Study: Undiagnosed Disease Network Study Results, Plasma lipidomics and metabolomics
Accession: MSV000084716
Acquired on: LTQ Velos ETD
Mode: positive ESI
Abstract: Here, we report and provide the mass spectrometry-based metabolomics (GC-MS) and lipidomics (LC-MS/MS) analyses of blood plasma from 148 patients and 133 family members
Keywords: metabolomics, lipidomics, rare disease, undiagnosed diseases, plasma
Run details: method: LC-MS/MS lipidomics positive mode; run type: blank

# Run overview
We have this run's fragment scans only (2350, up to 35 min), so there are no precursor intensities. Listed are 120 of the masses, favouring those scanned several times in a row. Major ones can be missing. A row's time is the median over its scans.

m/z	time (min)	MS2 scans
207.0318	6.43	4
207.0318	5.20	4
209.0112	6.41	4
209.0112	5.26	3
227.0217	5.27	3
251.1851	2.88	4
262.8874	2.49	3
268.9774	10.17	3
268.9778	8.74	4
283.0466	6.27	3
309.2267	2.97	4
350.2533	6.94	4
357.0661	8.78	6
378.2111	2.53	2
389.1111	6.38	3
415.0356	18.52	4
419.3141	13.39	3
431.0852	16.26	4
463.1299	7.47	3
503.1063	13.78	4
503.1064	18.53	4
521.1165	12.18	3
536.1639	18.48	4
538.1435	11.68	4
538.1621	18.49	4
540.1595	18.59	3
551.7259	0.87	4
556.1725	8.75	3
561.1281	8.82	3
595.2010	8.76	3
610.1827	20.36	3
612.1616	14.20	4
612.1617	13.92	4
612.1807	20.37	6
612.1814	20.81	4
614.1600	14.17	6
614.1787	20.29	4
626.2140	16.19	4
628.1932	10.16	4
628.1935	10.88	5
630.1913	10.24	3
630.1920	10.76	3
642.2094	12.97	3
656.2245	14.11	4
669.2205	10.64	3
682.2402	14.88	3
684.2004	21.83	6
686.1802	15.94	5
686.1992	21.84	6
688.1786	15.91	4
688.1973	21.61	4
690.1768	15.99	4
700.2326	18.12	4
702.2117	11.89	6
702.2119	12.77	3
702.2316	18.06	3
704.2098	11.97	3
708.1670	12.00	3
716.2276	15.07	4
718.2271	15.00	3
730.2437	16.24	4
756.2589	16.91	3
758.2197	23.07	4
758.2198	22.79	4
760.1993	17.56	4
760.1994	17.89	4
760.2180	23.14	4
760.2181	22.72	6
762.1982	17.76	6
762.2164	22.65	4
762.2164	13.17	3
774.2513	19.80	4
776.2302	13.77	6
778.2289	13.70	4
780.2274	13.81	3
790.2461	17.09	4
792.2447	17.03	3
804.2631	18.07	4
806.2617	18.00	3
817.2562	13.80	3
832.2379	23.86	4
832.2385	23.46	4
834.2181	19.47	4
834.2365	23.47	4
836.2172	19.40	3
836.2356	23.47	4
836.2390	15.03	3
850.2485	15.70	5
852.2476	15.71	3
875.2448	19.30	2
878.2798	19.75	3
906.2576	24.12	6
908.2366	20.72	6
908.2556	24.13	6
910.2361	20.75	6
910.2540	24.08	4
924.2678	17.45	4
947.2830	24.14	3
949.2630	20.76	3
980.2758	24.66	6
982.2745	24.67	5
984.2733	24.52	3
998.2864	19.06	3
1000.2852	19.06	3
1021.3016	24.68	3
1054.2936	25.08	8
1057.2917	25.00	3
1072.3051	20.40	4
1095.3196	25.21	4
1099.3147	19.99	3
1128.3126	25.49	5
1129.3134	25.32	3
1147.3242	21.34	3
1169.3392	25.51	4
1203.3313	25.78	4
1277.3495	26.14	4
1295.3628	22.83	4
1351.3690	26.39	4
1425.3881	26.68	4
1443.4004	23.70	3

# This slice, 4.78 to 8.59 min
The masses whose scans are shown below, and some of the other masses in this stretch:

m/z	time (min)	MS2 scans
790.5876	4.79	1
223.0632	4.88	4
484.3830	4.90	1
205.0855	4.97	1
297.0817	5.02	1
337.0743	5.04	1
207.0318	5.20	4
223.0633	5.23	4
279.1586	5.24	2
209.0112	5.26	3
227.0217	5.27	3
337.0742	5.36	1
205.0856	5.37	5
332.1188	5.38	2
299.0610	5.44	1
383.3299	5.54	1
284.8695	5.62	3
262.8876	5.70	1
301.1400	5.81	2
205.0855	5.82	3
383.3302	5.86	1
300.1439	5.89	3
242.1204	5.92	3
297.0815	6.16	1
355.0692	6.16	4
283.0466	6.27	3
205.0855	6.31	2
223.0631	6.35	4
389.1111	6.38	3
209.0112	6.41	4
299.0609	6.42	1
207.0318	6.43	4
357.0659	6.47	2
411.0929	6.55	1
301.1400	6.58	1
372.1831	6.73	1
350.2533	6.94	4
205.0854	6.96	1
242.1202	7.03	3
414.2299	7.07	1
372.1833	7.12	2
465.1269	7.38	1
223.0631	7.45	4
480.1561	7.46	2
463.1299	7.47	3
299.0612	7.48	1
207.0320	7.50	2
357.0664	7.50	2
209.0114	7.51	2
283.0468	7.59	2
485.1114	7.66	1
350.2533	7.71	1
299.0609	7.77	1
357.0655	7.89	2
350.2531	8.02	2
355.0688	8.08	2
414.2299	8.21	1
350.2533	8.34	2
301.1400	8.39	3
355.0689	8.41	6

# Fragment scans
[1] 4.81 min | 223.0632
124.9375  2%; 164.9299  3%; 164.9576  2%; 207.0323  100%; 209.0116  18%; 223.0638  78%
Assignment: Reads as siloxane background ion.

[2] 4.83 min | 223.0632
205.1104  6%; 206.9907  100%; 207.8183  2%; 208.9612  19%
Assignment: Reads as siloxane background ion. This scan alone may not settle the call.

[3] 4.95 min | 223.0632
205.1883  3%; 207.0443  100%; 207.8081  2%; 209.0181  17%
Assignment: Reads as siloxane background ion. This scan alone may not settle the call.

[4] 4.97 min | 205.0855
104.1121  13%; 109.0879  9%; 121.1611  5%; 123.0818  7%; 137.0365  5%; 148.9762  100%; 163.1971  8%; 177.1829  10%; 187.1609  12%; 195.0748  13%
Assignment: Tentative composition C12H13O3+. This scan alone may not settle the call. Much of the strong signal is not assigned to this ion.

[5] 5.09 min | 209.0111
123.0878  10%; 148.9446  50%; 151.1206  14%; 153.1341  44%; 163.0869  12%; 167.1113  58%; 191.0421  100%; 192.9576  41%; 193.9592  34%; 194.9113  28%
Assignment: Reads as inorganic or metal-containing ion. This scan alone may not settle the call.

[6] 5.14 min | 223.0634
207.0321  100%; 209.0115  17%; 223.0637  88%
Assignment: Reads as siloxane background ion.

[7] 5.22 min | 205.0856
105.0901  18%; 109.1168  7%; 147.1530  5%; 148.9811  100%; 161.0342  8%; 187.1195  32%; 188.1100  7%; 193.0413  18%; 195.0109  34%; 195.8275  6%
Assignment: Tentative composition C12H13O3+. This scan alone may not settle the call. Much of the strong signal is not assigned to this ion.

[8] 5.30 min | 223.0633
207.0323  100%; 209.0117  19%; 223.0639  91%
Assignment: Reads as siloxane background ion.

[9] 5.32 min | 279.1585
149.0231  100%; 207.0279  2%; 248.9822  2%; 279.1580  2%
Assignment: Ion C16H23O4+, likely [M+H]+ of C16H22O4; structure open. Class: Benzene and substituted derivatives.
Peak formulas, by exact mass: 149.0231 C8H5O3+ loss of C8H18O; 279.1580 C16H23O4+ (precursor)
Candidates for C16H22O4 [M+H]+, with the chance of each: Diisobutyl phthalate, CC(C)COC(=O)c1ccccc1C(=O)OCC(C)C, p=0.11; Octyl hydrogen phthalate, CCCCCCCCOC(=O)c1ccccc1C(=O)O, p=0.07; Dibutyl phthalate, CCCCOC(=O)c1ccccc1C(=O)OCCCC, p=0.06; not listed, p=0.76

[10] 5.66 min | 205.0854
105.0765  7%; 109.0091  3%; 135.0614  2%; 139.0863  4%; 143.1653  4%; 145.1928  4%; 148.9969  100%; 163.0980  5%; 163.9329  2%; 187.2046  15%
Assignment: Tentative composition C12H13O3+. This scan alone may not settle the call. Much of the strong signal is not assigned to this ion.

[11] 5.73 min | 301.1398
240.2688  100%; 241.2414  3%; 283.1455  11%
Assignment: Tentative composition C16H22NaO4+. This scan alone may not settle the call. Much of the strong signal is not assigned to this ion.

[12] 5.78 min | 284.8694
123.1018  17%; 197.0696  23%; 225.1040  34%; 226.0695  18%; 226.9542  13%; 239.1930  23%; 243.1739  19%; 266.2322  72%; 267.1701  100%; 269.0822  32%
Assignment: Reads as inorganic or metal-containing ion. This scan alone may not settle the call.

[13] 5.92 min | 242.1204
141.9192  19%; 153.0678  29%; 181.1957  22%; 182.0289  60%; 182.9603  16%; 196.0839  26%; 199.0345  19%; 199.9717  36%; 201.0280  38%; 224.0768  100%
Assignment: Tentative composition C12H20NO2S+. This scan alone may not settle the call. Much of the strong signal is not assigned to this ion.

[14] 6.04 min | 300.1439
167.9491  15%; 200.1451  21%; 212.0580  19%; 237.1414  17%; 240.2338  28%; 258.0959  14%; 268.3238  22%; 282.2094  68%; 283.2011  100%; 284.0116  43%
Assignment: Losses from the precursor: C3H6 to 258.0959. No formula scored well. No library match.

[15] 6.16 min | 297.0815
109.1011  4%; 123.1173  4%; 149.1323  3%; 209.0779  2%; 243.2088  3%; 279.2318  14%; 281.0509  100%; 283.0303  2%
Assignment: Reads as siloxane background ion.

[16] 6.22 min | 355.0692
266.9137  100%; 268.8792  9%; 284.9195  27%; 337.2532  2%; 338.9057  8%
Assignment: Reads as siloxane background ion. This scan alone may not settle the call.

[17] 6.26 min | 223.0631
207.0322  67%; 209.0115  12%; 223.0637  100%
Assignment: Reads as siloxane background ion.

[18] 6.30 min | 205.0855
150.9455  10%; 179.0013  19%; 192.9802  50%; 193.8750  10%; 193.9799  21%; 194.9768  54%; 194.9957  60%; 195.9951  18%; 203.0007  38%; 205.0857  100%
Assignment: Tentative composition C12H13O3+. This scan alone may not settle the call.

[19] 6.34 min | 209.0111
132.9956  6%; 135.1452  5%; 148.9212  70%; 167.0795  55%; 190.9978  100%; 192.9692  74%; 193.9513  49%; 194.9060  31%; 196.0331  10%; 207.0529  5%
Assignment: Reads as inorganic or metal-containing ion. This scan alone may not settle the call.

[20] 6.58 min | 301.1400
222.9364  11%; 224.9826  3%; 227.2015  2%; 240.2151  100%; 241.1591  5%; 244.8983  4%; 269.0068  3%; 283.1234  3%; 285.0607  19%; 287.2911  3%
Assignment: Composition C16H22NaO4+; not identified further. This ion alone may not settle the call.

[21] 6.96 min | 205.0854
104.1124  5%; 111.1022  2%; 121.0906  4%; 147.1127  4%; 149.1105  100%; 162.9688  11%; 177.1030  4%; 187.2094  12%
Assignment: Tentative composition C12H13O3+. This scan alone may not settle the call. Much of the strong signal is not assigned to this ion.

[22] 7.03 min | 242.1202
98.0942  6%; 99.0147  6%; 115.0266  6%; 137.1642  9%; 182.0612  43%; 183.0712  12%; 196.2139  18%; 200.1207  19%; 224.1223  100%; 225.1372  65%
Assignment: Tentative composition C12H20NO2S+. This scan alone may not settle the call. Much of the strong signal is not assigned to this ion.

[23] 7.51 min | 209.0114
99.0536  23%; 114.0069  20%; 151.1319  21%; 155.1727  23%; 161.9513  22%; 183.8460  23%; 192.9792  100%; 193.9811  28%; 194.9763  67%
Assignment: Reads as inorganic or metal-containing ion.

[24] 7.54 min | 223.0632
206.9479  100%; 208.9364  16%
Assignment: Reads as siloxane background ion. This scan alone may not settle the call.

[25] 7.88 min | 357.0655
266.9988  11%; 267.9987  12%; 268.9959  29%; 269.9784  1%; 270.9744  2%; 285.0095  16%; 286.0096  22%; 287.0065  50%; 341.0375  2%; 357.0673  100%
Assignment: Tentative formulas, best first: C13H17N4O4S2+, score 0.13. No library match.

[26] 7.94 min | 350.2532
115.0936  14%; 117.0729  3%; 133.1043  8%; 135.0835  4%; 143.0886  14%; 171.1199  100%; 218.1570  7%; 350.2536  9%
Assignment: Tentative formulas, best first: C21H36NOS+, score 0.33. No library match.

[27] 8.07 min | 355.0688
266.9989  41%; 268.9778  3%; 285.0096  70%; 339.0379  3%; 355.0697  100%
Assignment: Reads as siloxane background ion.

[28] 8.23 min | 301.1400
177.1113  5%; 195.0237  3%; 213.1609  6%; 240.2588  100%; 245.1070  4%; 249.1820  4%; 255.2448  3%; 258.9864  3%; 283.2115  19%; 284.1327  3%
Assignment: Composition C16H22NaO4+; not identified further. This ion alone may not settle the call.

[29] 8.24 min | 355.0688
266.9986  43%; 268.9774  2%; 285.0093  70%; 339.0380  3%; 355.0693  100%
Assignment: Reads as siloxane background ion.

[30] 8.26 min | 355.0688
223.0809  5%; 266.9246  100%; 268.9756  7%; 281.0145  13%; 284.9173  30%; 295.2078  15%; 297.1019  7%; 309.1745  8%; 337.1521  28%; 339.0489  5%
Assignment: Reads as siloxane background ion. This scan alone may not settle the call.

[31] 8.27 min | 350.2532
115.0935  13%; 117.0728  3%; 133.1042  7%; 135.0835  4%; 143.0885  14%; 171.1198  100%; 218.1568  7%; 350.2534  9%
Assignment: Tentative formulas, best first: C21H36NOS+, score 0.35. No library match.

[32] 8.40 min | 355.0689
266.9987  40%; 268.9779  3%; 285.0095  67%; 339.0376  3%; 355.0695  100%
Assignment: Reads as siloxane background ion.

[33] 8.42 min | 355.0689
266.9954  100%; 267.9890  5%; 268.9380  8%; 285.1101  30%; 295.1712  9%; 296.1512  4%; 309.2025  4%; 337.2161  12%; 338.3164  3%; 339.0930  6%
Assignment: Reads as siloxane background ion. This scan alone may not settle the call.

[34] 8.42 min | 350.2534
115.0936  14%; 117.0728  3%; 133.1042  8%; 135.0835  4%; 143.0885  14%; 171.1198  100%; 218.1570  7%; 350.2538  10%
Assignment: Tentative formulas, best first: C18H40NOS2+, score 0.11. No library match.

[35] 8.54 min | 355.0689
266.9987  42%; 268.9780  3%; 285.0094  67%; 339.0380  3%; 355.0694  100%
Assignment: Reads as siloxane background ion.

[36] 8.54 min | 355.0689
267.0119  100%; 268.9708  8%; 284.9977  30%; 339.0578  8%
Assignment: Reads as siloxane background ion. This scan alone may not settle the call.

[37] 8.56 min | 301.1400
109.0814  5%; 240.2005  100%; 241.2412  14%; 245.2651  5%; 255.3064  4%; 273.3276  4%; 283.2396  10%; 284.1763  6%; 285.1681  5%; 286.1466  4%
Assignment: Tentative composition C16H22NaO4+. This scan alone may not settle the call.

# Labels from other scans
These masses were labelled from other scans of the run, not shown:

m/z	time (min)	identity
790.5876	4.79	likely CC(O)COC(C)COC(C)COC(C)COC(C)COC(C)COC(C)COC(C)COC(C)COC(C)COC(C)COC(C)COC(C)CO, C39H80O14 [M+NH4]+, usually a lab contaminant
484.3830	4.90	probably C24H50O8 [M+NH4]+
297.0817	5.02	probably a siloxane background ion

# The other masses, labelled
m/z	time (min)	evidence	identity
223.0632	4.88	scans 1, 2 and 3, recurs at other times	probably a siloxane background ion (perhaps background, or a peak's tail)
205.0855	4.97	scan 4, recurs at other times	tentatively C12H13O3+ (the spectrum may be mixed) (perhaps background, or a peak's tail)
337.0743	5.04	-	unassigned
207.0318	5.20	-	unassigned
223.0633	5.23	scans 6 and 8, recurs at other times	probably a siloxane background ion (perhaps background, or a peak's tail)
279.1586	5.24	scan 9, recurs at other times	probably C16H22O4 [M+H]+ (perhaps background, or a peak's tail)
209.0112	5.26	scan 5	probably an inorganic or metal-containing ion
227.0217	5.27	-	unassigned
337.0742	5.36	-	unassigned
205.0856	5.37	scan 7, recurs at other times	tentatively C12H13O3+ (the spectrum may be mixed) (perhaps background, or a peak's tail)
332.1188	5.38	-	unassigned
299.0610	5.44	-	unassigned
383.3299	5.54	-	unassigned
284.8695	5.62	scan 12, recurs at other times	probably an inorganic or metal-containing ion (perhaps background, or a peak's tail)
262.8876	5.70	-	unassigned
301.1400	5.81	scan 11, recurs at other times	tentatively C16H22NaO4+ (the spectrum may be mixed) (perhaps background, or a peak's tail)
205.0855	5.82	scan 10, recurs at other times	tentatively C12H13O3+ (the spectrum may be mixed) (perhaps background, or a peak's tail)
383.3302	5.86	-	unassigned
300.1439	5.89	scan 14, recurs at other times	unassigned (perhaps background, or a peak's tail)
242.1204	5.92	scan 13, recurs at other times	tentatively C12H20NO2S+ (the spectrum may be mixed) (perhaps background, or a peak's tail)
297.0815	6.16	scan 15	probably a siloxane background ion
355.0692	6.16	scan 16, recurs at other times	probably a siloxane background ion (perhaps background, or a peak's tail)
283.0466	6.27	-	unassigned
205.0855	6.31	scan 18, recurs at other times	tentatively C12H13O3+ (perhaps background, or a peak's tail)
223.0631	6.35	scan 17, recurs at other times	probably a siloxane background ion (perhaps background, or a peak's tail)
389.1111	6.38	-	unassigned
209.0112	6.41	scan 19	probably an inorganic or metal-containing ion
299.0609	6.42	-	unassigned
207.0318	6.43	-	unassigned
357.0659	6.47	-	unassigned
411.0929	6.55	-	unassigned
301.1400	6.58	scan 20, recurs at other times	probably C16H22NaO4+ (perhaps background, or a peak's tail)
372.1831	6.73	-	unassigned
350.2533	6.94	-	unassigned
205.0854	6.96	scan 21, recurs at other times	tentatively C12H13O3+ (the spectrum may be mixed) (perhaps background, or a peak's tail)
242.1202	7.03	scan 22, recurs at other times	tentatively C12H20NO2S+ (the spectrum may be mixed) (perhaps background, or a peak's tail)
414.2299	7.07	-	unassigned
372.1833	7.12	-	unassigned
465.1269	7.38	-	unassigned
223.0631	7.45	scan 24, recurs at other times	probably a siloxane background ion (perhaps background, or a peak's tail)
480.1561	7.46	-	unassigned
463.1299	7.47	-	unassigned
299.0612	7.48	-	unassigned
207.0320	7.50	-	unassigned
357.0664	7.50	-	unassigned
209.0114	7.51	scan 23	probably an inorganic or metal-containing ion
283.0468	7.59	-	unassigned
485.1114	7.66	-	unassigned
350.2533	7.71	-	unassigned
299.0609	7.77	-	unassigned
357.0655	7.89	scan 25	unassigned
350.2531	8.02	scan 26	unassigned
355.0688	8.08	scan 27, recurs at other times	probably a siloxane background ion (perhaps background, or a peak's tail)
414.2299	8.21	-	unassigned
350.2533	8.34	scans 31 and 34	unassigned
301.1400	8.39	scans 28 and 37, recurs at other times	probably C16H22NaO4+ (perhaps background, or a peak's tail)
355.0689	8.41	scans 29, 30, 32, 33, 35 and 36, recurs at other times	probably a siloxane background ion (perhaps background, or a peak's tail)